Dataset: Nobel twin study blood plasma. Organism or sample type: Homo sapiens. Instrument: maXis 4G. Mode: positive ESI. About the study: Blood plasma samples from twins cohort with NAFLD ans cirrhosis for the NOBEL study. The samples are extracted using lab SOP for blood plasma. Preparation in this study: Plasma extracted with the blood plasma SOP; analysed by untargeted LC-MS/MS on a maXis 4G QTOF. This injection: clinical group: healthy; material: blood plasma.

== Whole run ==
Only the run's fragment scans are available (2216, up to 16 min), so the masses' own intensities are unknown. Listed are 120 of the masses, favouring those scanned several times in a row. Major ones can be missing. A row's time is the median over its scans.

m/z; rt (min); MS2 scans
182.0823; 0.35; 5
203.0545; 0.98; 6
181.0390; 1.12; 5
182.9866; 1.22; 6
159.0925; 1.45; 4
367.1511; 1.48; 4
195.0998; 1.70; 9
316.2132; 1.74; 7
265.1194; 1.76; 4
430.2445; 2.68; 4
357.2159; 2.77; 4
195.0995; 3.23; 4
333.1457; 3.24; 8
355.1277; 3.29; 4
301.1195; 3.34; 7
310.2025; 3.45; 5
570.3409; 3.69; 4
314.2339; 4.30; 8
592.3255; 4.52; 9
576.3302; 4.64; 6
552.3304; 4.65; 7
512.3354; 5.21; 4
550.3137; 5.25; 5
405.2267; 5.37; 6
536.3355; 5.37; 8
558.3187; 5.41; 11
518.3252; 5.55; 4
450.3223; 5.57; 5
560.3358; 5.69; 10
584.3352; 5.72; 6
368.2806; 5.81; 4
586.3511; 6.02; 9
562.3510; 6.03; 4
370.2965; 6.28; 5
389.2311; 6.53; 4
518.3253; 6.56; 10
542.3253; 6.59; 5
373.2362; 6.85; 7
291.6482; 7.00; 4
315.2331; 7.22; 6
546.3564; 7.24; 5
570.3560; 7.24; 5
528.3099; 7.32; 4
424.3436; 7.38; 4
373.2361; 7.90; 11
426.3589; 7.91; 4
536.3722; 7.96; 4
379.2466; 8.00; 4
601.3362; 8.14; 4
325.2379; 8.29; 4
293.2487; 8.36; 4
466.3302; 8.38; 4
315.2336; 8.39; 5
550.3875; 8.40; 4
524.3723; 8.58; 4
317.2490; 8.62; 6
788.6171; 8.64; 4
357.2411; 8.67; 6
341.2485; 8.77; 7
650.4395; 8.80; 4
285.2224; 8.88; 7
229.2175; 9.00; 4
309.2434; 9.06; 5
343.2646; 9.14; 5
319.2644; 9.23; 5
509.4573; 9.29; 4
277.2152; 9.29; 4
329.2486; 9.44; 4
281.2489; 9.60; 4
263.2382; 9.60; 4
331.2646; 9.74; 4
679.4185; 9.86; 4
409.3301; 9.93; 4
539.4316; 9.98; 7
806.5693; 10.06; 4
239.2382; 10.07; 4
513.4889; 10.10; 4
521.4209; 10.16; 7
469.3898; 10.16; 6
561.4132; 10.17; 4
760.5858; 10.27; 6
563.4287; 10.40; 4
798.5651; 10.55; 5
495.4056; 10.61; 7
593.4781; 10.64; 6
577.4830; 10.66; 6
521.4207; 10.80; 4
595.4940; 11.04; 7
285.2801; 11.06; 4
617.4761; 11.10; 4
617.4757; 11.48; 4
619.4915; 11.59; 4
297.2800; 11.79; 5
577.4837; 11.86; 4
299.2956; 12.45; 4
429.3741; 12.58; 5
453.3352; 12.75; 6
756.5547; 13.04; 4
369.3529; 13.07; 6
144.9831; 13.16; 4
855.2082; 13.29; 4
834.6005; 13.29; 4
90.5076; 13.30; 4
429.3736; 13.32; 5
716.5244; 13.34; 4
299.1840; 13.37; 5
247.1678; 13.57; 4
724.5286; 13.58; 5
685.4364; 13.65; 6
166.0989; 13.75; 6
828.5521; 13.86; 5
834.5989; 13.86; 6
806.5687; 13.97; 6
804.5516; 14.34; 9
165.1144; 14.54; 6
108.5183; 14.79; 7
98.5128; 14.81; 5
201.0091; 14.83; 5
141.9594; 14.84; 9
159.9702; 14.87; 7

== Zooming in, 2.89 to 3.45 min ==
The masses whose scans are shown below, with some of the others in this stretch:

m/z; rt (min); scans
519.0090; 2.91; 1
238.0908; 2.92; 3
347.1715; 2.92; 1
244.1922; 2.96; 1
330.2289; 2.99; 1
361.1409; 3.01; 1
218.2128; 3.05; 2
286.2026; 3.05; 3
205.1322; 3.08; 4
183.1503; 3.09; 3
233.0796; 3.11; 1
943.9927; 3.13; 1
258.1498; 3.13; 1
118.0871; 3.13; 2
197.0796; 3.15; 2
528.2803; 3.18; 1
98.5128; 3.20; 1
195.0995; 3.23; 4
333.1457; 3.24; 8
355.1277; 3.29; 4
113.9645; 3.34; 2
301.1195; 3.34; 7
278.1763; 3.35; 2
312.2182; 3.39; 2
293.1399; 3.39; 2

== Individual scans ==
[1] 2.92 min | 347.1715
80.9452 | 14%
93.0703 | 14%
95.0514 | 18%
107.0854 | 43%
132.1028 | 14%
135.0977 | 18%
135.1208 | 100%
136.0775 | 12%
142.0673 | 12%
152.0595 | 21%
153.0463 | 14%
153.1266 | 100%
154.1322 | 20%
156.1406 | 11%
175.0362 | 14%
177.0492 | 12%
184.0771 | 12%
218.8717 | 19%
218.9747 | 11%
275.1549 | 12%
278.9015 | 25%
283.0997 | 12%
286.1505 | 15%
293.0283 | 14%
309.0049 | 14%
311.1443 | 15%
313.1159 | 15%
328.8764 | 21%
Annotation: Best ion formula, uncertain: C16H27O8+. Some main peaks are unassigned, so the spectrum may be mixed.

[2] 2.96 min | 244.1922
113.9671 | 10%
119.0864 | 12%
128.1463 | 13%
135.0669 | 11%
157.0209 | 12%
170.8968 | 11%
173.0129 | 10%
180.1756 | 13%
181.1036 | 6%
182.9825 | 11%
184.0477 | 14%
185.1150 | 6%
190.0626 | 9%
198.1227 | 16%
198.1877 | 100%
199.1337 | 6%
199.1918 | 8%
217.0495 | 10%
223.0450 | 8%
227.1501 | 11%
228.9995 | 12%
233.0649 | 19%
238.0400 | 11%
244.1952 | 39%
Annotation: Best ion formula, uncertain: C13H26NO3+.

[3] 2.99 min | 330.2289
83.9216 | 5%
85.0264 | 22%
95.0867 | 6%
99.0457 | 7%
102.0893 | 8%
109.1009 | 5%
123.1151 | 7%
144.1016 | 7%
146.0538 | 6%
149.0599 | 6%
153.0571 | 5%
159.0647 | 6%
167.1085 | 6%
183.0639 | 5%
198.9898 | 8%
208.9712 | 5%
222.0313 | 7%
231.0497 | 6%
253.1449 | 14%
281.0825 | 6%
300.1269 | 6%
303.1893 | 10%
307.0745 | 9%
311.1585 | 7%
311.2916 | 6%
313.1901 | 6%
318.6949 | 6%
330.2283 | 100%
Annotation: Best ion formula, uncertain: C17H32NO5+. A better scan would help confirm this.

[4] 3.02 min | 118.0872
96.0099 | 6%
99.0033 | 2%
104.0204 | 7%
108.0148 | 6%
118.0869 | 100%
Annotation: Best ion formula, uncertain: C5H12NO2+.

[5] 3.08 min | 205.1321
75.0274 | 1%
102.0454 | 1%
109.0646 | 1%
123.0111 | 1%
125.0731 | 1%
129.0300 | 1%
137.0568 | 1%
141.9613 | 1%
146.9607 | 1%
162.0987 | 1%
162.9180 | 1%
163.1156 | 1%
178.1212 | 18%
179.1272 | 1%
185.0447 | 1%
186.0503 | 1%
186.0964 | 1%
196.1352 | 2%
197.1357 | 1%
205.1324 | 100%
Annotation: Composition C10H18N2NaO+; not identified further. A better scan would help confirm this.
Peak assignments: 109.0646 C7H9O+ (loss of C3H9N2Na); 178.1212 C9H17NNaO+ (loss of HCN); 205.1324 C10H18N2NaO+ (precursor)

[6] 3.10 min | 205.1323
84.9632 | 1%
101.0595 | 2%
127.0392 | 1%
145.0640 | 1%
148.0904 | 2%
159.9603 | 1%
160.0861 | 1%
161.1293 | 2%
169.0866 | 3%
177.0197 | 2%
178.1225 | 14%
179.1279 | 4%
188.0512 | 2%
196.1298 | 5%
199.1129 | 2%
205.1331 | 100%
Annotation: Composition C10H18N2NaO+; not identified further. A better scan would help confirm this.

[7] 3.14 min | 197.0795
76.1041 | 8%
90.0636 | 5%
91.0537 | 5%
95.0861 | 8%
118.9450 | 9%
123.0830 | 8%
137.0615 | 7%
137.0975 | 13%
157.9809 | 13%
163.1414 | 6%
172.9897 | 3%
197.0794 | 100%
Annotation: Composition C8H14NaO4+; not identified further. This ion alone may not settle the call.

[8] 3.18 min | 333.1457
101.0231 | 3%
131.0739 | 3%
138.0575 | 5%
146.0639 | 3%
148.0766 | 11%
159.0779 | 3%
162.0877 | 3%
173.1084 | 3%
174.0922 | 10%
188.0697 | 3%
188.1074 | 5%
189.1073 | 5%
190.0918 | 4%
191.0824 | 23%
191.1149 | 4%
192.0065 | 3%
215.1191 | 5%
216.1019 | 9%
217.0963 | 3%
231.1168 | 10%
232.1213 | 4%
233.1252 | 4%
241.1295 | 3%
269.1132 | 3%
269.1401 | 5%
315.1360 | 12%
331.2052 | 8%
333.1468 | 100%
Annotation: Best ion formula, uncertain: C17H21N2O5+.
Chance of each structure for C17H20N2O5 [M+H]+: C=CCN1C(=O)C(C)(C)Oc2ccc(NC(=O)CCC(=O)O)cc21 (0.05); C=CCN1C(=O)C(CC)Oc2ccc(NC(=O)CCC(=O)O)cc21 (0.04); C=CCN1C(=O)C(C)(C)Oc2cc(NC(=O)CCC(=O)O)ccc21 (0.04); not listed (0.87)
Peak assignments: 101.0231 C4H5O3+; 148.0766 C9H10NO+ (loss of C8H11NO4); 159.0779 C6H11N2O3+ (loss of C11H10O2); 173.1084 C11H13N2+ (loss of C6H8O5); 174.0922 C11H12NO+ (loss of C6H9NO4); 188.0697 C11H10NO2+ (loss of C6H11NO3); 188.1074 C12H14NO+ (loss of C5H7NO4); 191.0824 C10H11N2O2+ (loss of C7H10O3); 215.1191 C13H15N2O+ (loss of C4H6O4); 216.1019 C13H14NO2+ (loss of C4H7NO3); 217.0963 C12H13N2O2+ (loss of C5H8O3); 269.1132 C12H17N2O5+ (loss of C5H4); 315.1360 C17H19N2O4+ (loss of H2O); 333.1468 C17H21N2O5+ (precursor)

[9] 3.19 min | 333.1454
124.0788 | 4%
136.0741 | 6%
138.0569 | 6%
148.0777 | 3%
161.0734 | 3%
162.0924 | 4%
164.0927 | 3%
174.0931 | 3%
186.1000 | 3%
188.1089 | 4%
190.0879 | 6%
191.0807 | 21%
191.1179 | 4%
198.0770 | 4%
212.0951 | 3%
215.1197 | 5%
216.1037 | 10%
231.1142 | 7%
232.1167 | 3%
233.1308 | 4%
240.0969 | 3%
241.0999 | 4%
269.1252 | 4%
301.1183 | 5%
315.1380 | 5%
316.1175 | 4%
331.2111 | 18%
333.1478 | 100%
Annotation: C17H21N2O5+; most likely C17H20N2O5 as [M+H]+. No structure assigned. A better scan would help confirm this.
Peak assignments: 162.0924 C10H12NO+ (loss of C7H9NO4); 164.0927 C6H14NO4+ (loss of C11H7NO); 174.0931 C11H12NO+ (loss of C6H9NO4); 188.1089 C12H14NO+ (loss of C5H7NO4); 190.0879 C11H12NO2+ (loss of C6H9NO3); 191.0807 C10H11N2O2+ (loss of C7H10O3); 191.1179 C11H15N2O+ (loss of C6H6O4); 198.0770 C9H12NO4+ (loss of C8H9NO); 215.1197 C13H15N2O+ (loss of C4H6O4); 216.1037 C13H14NO2+ (loss of C4H7NO3); 231.1142 C13H15N2O2+ (loss of C4H6O3); 233.1308 C13H17N2O2+ (loss of C4H4O3); 241.0999 C14H13N2O2+ (loss of C3H8O3); 301.1183 C16H17N2O4+ (loss of CH4O); 316.1175 C17H18NO5+ (loss of NH3); 333.1478 C17H21N2O5+ (precursor)

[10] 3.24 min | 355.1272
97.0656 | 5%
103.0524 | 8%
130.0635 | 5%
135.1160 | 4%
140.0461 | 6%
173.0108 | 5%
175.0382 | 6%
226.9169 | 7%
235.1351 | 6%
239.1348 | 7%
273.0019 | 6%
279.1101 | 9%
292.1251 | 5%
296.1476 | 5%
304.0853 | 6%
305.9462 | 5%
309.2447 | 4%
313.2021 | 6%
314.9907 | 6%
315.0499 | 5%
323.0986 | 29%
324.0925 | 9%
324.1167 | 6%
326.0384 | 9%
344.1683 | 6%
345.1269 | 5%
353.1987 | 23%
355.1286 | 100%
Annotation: Elutes with scan 9, and together they fit one molecule, C17H20N2O5, as [M+H]+ there and [M+Na]+ here. The ion is then C17H20N2NaO5+.

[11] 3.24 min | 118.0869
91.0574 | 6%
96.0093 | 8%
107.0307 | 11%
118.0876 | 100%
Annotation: Best ion formula, uncertain: C5H12NO2+.

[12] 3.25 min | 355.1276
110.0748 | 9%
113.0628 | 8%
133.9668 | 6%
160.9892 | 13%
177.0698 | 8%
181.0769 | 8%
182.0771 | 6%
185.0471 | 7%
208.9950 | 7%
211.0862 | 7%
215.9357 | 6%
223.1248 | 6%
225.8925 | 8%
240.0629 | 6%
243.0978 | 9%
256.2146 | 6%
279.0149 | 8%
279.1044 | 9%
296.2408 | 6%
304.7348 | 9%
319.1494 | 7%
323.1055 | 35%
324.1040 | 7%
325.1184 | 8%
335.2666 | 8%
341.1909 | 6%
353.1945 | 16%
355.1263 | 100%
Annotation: Comes out with scan 9, and together they fit one molecule, C17H20N2O5, as [M+H]+ there and [M+Na]+ here. So this ion is probably C17H20N2NaO5+.

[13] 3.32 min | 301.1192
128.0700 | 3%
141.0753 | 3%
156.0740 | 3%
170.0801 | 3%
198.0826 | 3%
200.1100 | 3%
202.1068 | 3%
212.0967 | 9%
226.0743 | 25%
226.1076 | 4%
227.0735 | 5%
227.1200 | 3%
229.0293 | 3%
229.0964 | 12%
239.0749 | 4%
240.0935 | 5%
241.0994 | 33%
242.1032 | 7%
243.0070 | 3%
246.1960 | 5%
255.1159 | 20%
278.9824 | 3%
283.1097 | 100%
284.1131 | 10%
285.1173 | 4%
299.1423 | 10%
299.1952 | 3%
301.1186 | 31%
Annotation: C16H17N2O4+; most likely C16H16N2O4 as [M+H]+. No structure assigned.
Peak assignments: 229.0964 C13H13N2O2+ (loss of C3H4O2); 241.0994 C14H13N2O2+ (loss of C2H4O2); 255.1159 C15H15N2O2+ (loss of CH2O2); 283.1097 C16H15N2O3+ (loss of H2O); 301.1186 C16H17N2O4+ (precursor)

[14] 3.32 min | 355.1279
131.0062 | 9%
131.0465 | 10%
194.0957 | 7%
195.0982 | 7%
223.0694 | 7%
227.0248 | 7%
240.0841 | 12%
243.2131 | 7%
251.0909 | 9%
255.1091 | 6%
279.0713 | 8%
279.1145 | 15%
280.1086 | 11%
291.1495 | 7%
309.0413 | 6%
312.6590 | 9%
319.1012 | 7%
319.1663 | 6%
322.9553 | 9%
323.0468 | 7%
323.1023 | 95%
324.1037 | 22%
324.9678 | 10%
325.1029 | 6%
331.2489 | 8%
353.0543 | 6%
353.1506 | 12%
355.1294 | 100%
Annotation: Appears at about the same time as scan 9, and together they fit one molecule, C17H20N2O5, as [M+H]+ there and [M+Na]+ here. The ion is then C17H20N2NaO5+.
Peak assignments: 195.0982 C6H15N2O5+ (loss of C11H5Na); 223.0694 C8H12N2NaO4+ (loss of C9H8O); 240.0841 C9H15NNaO5+ (loss of C8H5N); 279.1145 C17H15N2O2+; 323.1023 C16H16N2NaO4+ (loss of CH4O); 355.1294 C17H20N2NaO5+ (precursor)

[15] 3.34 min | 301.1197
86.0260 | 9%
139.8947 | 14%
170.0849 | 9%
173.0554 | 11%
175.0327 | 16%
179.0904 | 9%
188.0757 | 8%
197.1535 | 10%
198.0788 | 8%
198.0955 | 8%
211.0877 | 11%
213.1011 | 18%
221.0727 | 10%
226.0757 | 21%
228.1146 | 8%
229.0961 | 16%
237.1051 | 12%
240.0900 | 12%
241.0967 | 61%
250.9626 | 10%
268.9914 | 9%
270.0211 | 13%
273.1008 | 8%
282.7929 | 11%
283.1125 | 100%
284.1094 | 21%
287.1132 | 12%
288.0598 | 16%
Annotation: C16H17N2O4+; most likely C16H16N2O4 as [M+H]+. No structure assigned.

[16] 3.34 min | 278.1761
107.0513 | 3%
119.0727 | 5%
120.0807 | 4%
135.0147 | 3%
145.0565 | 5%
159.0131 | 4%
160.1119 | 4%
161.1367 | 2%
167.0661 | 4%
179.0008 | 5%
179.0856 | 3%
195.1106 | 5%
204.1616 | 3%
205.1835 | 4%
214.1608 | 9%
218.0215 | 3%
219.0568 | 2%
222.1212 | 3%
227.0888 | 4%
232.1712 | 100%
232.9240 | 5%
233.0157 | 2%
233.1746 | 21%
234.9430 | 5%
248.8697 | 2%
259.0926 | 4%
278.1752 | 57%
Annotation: C16H24NO3+; most likely C16H23NO3 as [M+H]+. No structure assigned.
Peak assignments: 214.1608 C15H20N+ (loss of CH2O2 + H2O); 232.1712 C15H22NO+ (loss of CH2O2); 278.1752 C16H24NO3+ (precursor)

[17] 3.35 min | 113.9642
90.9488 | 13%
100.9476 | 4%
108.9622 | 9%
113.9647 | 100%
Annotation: Likely inorganic or metal-containing ion. A better scan would help confirm this.

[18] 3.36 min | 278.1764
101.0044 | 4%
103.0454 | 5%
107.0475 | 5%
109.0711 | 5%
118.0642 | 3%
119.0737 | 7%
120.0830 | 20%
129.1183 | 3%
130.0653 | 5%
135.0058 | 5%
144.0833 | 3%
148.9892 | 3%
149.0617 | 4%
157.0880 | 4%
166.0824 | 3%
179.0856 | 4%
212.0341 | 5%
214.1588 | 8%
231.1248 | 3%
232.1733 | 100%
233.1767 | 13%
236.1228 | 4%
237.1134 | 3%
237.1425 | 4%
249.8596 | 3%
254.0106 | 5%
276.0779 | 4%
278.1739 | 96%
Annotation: Composition C16H24NO3+; not identified further.

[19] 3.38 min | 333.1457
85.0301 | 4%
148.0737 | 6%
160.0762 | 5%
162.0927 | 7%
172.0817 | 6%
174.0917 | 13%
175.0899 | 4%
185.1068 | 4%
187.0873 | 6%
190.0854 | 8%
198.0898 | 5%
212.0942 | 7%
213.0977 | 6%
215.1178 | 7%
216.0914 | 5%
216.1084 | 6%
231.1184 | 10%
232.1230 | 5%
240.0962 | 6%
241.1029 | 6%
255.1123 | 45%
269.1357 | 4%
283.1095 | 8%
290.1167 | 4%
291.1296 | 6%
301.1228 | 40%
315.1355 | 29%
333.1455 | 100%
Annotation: Best ion formula, uncertain: C17H21N2O5+.
Peak assignments: 160.0762 C10H10NO+ (loss of C7H11NO4); 162.0927 C10H12NO+ (loss of C7H9NO4); 174.0917 C11H12NO+ (loss of C6H9NO4); 185.1068 C12H13N2+ (loss of C5H8O5); 187.0873 C11H11N2O+ (loss of C6H10O4); 190.0854 C11H12NO2+ (loss of C6H9NO3); 212.0942 C10H14NO4+ (loss of C7H7NO); 215.1178 C13H15N2O+ (loss of C4H6O4); 255.1123 C15H15N2O2+ (loss of C2H6O3); 283.1095 C16H15N2O3+; 315.1355 C17H19N2O4+ (loss of H2O); 333.1455 C17H21N2O5+ (precursor)

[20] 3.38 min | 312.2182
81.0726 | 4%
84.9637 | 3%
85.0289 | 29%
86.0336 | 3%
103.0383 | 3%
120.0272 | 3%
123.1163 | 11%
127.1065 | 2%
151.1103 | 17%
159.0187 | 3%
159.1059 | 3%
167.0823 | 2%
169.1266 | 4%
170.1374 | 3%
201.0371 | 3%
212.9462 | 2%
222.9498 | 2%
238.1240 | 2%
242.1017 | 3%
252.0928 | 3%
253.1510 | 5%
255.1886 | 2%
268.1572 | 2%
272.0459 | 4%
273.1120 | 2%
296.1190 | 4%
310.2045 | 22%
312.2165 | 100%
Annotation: C17H30NO4+; most likely C17H29NO4 as [M+H]+. No structure assigned.

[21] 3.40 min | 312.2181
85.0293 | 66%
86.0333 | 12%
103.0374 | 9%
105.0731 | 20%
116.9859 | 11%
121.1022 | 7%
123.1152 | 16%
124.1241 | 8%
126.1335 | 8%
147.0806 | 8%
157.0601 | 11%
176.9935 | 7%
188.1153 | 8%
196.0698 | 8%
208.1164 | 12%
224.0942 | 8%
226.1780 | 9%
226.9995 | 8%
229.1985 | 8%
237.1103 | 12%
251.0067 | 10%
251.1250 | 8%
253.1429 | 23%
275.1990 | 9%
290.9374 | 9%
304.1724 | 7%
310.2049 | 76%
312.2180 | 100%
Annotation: Best ion formula, uncertain: C17H30NO4+.

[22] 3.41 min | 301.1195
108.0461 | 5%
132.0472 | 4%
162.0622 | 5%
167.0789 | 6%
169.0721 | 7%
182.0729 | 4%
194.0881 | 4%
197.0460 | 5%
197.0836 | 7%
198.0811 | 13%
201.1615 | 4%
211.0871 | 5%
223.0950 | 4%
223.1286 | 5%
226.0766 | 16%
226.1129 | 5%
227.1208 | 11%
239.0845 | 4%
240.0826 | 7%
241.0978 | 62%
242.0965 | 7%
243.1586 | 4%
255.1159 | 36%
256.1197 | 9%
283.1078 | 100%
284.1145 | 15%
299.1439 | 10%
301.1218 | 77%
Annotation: C16H17N2O4+; most likely C16H16N2O4 as [M+H]+. No structure assigned.
Peak assignments: 108.0461 C6H6NO+ (loss of C10H11NO3); 211.0871 C13H11N2O+ (loss of C3H6O3); 241.0978 C14H13N2O2+ (loss of C2H4O2); 255.1159 C15H15N2O2+ (loss of CH2O2); 283.1078 C16H15N2O3+ (loss of H2O); 301.1218 C16H17N2O4+ (precursor)

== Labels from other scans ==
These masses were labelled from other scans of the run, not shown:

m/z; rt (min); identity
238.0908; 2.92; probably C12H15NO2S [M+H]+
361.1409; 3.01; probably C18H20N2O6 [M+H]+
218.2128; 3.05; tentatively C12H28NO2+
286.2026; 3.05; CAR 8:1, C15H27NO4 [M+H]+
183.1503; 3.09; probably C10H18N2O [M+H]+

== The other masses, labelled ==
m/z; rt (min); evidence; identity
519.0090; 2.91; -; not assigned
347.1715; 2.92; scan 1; tentatively C16H27O8+ (the spectrum may be mixed)
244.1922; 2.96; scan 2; tentatively C13H26NO3+
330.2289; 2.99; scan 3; tentatively C17H32NO5+
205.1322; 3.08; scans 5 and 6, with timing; probably [M+Na]+ of the molecule that gives 183.1503 (C10H18N2O)
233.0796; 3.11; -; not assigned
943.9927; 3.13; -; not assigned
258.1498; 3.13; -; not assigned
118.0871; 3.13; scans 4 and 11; tentatively C5H12NO2+
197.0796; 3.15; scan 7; probably C8H14NaO4+
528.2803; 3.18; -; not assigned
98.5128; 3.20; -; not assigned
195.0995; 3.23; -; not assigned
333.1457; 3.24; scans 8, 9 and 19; probably C17H20N2O5 [M+H]+
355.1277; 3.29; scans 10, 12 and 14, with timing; probably [M+Na]+ of the molecule that gives 333.1457 (C17H20N2O5)
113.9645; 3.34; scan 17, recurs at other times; probably an inorganic or metal-containing ion (perhaps background, or a peak's tail)
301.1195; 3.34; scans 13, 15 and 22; probably C16H16N2O4 [M+H]+
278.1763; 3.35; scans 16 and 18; probably C16H23NO3 [M+H]+
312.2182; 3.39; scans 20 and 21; probably C17H29NO4 [M+H]+
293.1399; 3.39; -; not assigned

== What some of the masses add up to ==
- At 3.09 min, 2 masses probably come from one molecule, C10H18N2O: 183.1503 [M+H]+ and 205.1322 [M+Na]+.
- At 3.24 min, 2 masses probably come from one molecule, C17H20N2O5: 333.1457 [M+H]+ and 355.1277 [M+Na]+.